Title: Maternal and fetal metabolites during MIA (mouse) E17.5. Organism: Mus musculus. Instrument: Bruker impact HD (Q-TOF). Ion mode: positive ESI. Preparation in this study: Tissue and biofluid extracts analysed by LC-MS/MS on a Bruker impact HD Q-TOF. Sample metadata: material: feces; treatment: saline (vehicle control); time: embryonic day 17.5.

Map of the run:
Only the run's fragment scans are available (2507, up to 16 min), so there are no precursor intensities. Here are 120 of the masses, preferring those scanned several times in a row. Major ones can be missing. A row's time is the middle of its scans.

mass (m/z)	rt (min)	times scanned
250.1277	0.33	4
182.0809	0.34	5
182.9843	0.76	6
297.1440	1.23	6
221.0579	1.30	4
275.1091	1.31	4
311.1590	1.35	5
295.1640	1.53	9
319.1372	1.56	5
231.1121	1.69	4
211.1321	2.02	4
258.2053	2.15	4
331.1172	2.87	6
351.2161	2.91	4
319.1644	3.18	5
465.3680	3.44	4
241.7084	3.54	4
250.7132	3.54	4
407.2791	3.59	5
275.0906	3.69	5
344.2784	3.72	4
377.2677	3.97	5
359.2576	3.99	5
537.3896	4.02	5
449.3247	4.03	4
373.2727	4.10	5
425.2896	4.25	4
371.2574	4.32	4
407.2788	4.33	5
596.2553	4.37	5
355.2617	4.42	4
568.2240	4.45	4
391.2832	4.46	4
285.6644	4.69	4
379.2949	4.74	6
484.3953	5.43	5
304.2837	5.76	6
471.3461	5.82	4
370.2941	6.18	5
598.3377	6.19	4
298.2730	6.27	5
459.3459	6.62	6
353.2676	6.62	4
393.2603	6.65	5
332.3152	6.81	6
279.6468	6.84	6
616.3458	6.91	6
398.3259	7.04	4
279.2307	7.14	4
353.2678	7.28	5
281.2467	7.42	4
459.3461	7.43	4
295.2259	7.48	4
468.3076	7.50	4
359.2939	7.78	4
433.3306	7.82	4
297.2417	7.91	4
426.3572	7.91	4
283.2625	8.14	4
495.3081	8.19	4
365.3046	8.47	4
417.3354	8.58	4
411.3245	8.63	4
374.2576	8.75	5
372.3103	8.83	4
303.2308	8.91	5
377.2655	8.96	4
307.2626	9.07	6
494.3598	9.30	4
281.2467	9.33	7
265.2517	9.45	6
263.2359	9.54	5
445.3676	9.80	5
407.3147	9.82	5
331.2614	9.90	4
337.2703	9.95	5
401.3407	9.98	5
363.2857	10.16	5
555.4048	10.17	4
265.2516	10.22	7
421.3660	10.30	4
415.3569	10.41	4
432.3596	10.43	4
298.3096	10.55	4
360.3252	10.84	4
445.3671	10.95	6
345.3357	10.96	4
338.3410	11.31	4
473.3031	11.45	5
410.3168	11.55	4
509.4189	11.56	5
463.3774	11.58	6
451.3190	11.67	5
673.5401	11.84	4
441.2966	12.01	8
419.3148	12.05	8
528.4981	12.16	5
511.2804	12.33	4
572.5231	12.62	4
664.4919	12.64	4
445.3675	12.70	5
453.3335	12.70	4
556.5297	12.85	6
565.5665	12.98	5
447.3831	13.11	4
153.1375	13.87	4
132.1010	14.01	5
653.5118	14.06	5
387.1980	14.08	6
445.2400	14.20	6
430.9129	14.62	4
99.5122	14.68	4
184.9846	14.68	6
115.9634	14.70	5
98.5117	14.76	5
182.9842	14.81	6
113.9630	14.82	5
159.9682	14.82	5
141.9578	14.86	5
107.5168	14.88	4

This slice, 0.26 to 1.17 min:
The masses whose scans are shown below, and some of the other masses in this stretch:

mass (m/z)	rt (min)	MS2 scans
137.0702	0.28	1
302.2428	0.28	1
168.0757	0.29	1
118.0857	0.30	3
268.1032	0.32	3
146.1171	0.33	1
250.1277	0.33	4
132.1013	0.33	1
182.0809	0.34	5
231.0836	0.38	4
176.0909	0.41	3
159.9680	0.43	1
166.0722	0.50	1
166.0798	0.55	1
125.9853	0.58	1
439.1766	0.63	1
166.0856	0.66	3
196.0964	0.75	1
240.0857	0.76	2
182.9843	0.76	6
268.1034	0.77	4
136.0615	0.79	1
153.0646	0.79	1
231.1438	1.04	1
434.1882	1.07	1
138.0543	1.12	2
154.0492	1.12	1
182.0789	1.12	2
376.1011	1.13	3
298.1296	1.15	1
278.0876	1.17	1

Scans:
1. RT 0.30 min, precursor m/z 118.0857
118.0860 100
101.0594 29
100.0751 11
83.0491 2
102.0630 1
Ion formula C5H12NO2+; adduct and structure open.
Fragment ions:
83.0491 C5H7O+
100.0751 C5H10NO+
101.0594 C5H9O2+
118.0860 C5H12NO2+ precursor

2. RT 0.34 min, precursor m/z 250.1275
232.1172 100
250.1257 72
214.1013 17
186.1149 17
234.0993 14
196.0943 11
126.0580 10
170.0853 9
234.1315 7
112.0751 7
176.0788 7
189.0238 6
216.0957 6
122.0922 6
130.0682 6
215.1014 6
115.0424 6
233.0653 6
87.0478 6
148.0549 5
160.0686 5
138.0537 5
Precursor loses H2O to 232.1172. By mass alone: 112.0751 C6H10NO+. Tentative formulas, best first: C10H20NO6+, score 0.42.

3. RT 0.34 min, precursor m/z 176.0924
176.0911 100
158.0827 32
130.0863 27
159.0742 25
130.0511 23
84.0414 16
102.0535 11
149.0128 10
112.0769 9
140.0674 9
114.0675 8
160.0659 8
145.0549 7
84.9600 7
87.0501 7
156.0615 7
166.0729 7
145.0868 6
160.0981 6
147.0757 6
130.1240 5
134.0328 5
Ion formula C7H14NO4+; adduct and structure open. This scan alone may not settle the call.

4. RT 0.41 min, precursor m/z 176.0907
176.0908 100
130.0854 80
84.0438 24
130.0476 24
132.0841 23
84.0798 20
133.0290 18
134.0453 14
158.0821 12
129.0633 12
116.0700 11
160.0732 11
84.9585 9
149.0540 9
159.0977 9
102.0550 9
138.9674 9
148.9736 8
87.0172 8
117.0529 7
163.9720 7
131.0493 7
Ion C7H14NO4+, likely [M+H]+ of C7H13NO4; structure open. Class: Carboxylic acids and derivatives.
Fragment ions:
84.0438 C4H6NO+
84.0798 C5H10N+
102.0550 C4H8NO2+
116.0700 C5H10NO2+
130.0854 C6H12NO2+
176.0908 C7H14NO4+ precursor

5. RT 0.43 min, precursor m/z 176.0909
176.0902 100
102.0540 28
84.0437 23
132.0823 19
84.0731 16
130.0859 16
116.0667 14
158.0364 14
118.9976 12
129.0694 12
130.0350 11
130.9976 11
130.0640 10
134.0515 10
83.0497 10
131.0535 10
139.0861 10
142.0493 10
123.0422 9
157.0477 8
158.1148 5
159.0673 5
Best ion formula, uncertain: C7H14NO4+.

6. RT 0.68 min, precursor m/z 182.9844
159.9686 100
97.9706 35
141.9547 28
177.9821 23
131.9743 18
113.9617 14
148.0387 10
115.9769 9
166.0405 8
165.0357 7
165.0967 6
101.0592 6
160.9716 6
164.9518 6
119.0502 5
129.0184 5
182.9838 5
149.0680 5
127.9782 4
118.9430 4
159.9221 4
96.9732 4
Likely inorganic or metal-containing ion.

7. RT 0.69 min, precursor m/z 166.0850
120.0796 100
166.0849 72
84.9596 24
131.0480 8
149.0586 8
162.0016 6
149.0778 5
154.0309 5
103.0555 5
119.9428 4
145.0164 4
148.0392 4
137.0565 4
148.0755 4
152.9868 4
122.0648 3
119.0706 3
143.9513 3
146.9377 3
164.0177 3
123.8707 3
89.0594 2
Precursor loses CH2O2 to 120.0796. By mass alone: 120.0796 C8H10N+. Possible markers: 120.0796 (phenylalanine immonium). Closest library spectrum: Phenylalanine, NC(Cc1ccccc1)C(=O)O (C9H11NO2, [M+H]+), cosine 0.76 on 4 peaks; too weak to name it.

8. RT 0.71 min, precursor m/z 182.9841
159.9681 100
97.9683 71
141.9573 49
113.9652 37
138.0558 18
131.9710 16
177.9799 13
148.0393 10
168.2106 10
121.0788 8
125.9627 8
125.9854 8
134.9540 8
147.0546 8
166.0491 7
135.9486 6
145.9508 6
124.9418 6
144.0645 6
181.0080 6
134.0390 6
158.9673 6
Likely inorganic or metal-containing ion.

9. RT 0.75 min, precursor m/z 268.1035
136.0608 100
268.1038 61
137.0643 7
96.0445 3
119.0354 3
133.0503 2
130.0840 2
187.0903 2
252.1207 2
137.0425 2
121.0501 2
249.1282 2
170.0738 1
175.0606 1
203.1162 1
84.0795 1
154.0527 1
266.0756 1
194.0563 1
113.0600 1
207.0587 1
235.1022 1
Likely Adenosine, Nc1ncnc2c1ncn2C1OC(CO)C(O)C1O (C10H13N5O4, [M+H]+). Class: Purine nucleosides.
Fragment ions:
136.0608 C5H6N5+ protonated adenine
268.1038 C10H14N5O4+ precursor
Structure candidates for C10H13N5O4 [M+H]+, most likely first:
Adenosine, Nc1ncnc2c1ncn2C1OC(CO)C(O)C1O, p=0.70
other, p=0.30

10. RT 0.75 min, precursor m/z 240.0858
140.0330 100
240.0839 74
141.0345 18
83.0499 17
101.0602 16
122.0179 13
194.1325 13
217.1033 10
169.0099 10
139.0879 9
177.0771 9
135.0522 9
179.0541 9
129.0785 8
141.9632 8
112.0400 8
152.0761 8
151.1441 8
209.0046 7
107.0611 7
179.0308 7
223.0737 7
By mass alone: 140.0330 C6H6NO3+. Tentative formulas, best first: C11H14NO5+, score 0.09.

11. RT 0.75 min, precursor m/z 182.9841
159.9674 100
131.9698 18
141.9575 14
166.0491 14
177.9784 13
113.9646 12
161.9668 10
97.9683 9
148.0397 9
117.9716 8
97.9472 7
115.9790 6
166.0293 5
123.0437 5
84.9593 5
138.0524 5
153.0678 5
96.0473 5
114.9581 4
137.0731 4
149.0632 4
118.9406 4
Likely inorganic or metal-containing ion.

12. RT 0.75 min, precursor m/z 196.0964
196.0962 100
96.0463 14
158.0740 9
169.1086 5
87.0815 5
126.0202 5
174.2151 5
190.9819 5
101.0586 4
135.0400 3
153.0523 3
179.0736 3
Best ion formula, uncertain: C10H14NO3+.

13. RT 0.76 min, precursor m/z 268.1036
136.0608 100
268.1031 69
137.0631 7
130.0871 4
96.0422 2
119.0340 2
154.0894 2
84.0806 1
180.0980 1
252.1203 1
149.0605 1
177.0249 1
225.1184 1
Likely Adenosine, Nc1ncnc2c1ncn2C1OC(CO)C(O)C1O (C10H13N5O4, [M+H]+). Class: Purine nucleosides.
Fragment ions:
136.0608 C5H6N5+ protonated adenine
268.1031 C10H14N5O4+ precursor
Structure candidates for C10H13N5O4 [M+H]+, most likely first:
Adenosine, Nc1ncnc2c1ncn2C1OC(CO)C(O)C1O, p=0.72
other, p=0.28

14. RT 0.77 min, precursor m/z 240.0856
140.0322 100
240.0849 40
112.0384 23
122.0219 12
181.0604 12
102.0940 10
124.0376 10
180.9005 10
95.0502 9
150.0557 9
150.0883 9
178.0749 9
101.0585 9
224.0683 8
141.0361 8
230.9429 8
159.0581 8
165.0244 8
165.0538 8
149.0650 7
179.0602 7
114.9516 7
Best ion formula, uncertain: C11H14NO5+. This scan alone may not settle the call.

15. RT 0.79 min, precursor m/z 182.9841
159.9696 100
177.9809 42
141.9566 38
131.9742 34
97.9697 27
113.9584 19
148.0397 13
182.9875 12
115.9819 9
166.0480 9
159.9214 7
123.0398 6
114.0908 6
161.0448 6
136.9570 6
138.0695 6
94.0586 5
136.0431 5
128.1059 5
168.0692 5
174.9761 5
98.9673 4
Likely inorganic or metal-containing ion.

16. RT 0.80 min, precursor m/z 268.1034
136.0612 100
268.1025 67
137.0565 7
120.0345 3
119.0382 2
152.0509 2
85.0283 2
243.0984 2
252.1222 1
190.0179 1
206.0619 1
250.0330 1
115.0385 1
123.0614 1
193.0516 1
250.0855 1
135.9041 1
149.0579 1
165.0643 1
Likely Adenosine, Nc1ncnc2c1ncn2C1OC(CO)C(O)C1O (C10H13N5O4, [M+H]+). This scan alone may not settle the call.
Fragment ions:
136.0612 C5H6N5+ protonated adenine
268.1025 C10H14N5O4+ precursor
Structure candidates for C10H13N5O4 [M+H]+, most likely first:
Adenosine, Nc1ncnc2c1ncn2C1OC(CO)C(O)C1O, p=0.70
other, p=0.30

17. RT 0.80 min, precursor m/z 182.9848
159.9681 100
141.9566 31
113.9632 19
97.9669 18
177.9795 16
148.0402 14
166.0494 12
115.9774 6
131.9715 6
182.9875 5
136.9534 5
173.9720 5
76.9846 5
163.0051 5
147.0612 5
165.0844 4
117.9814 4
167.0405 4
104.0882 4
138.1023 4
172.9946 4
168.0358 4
Likely inorganic or metal-containing ion.

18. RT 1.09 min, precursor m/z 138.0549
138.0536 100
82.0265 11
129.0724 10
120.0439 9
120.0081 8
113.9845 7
Ion formula C7H8NO2+; adduct and structure open.

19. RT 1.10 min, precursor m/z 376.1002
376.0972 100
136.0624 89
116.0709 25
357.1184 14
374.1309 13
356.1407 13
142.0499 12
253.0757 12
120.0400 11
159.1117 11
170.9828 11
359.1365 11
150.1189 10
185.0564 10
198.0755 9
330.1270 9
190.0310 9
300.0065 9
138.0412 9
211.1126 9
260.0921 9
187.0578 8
By mass alone: 142.0499 C6H8NO3+, 116.0709 C5H10NO2+.

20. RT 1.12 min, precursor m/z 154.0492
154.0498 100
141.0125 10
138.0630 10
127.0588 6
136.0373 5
Best ion formula, uncertain: C7H8NO3+.

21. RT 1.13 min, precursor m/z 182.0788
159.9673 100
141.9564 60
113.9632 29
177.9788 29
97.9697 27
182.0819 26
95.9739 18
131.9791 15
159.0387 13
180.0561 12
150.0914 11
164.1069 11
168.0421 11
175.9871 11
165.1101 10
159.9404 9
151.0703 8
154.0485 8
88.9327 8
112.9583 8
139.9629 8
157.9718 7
Unassigned.

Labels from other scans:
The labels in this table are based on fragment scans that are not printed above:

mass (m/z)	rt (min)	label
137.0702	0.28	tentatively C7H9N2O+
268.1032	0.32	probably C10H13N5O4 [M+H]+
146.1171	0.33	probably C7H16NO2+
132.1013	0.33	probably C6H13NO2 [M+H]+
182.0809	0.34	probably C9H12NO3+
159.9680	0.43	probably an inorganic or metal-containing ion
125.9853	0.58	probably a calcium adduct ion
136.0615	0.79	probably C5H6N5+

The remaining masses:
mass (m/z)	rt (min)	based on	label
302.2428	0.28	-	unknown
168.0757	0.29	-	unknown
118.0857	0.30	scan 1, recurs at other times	C5H12NO2+ (perhaps background, or a peak's tail)
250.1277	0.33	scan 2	unknown
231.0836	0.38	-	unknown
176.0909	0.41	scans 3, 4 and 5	probably C7H13NO4 [M+H]+
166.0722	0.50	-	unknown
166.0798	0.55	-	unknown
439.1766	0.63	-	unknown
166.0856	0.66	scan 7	unknown
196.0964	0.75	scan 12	tentatively C10H14NO3+
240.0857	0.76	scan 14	tentatively C11H14NO5+
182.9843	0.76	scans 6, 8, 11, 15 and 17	probably an inorganic or metal-containing ion
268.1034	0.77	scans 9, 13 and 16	likely Adenosine, C10H13N5O4 [M+H]+
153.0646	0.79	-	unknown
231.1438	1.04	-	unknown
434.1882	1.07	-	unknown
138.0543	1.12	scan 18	probably C7H8NO2+
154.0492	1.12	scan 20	tentatively C7H8NO3+
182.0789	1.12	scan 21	unknown
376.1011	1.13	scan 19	unknown
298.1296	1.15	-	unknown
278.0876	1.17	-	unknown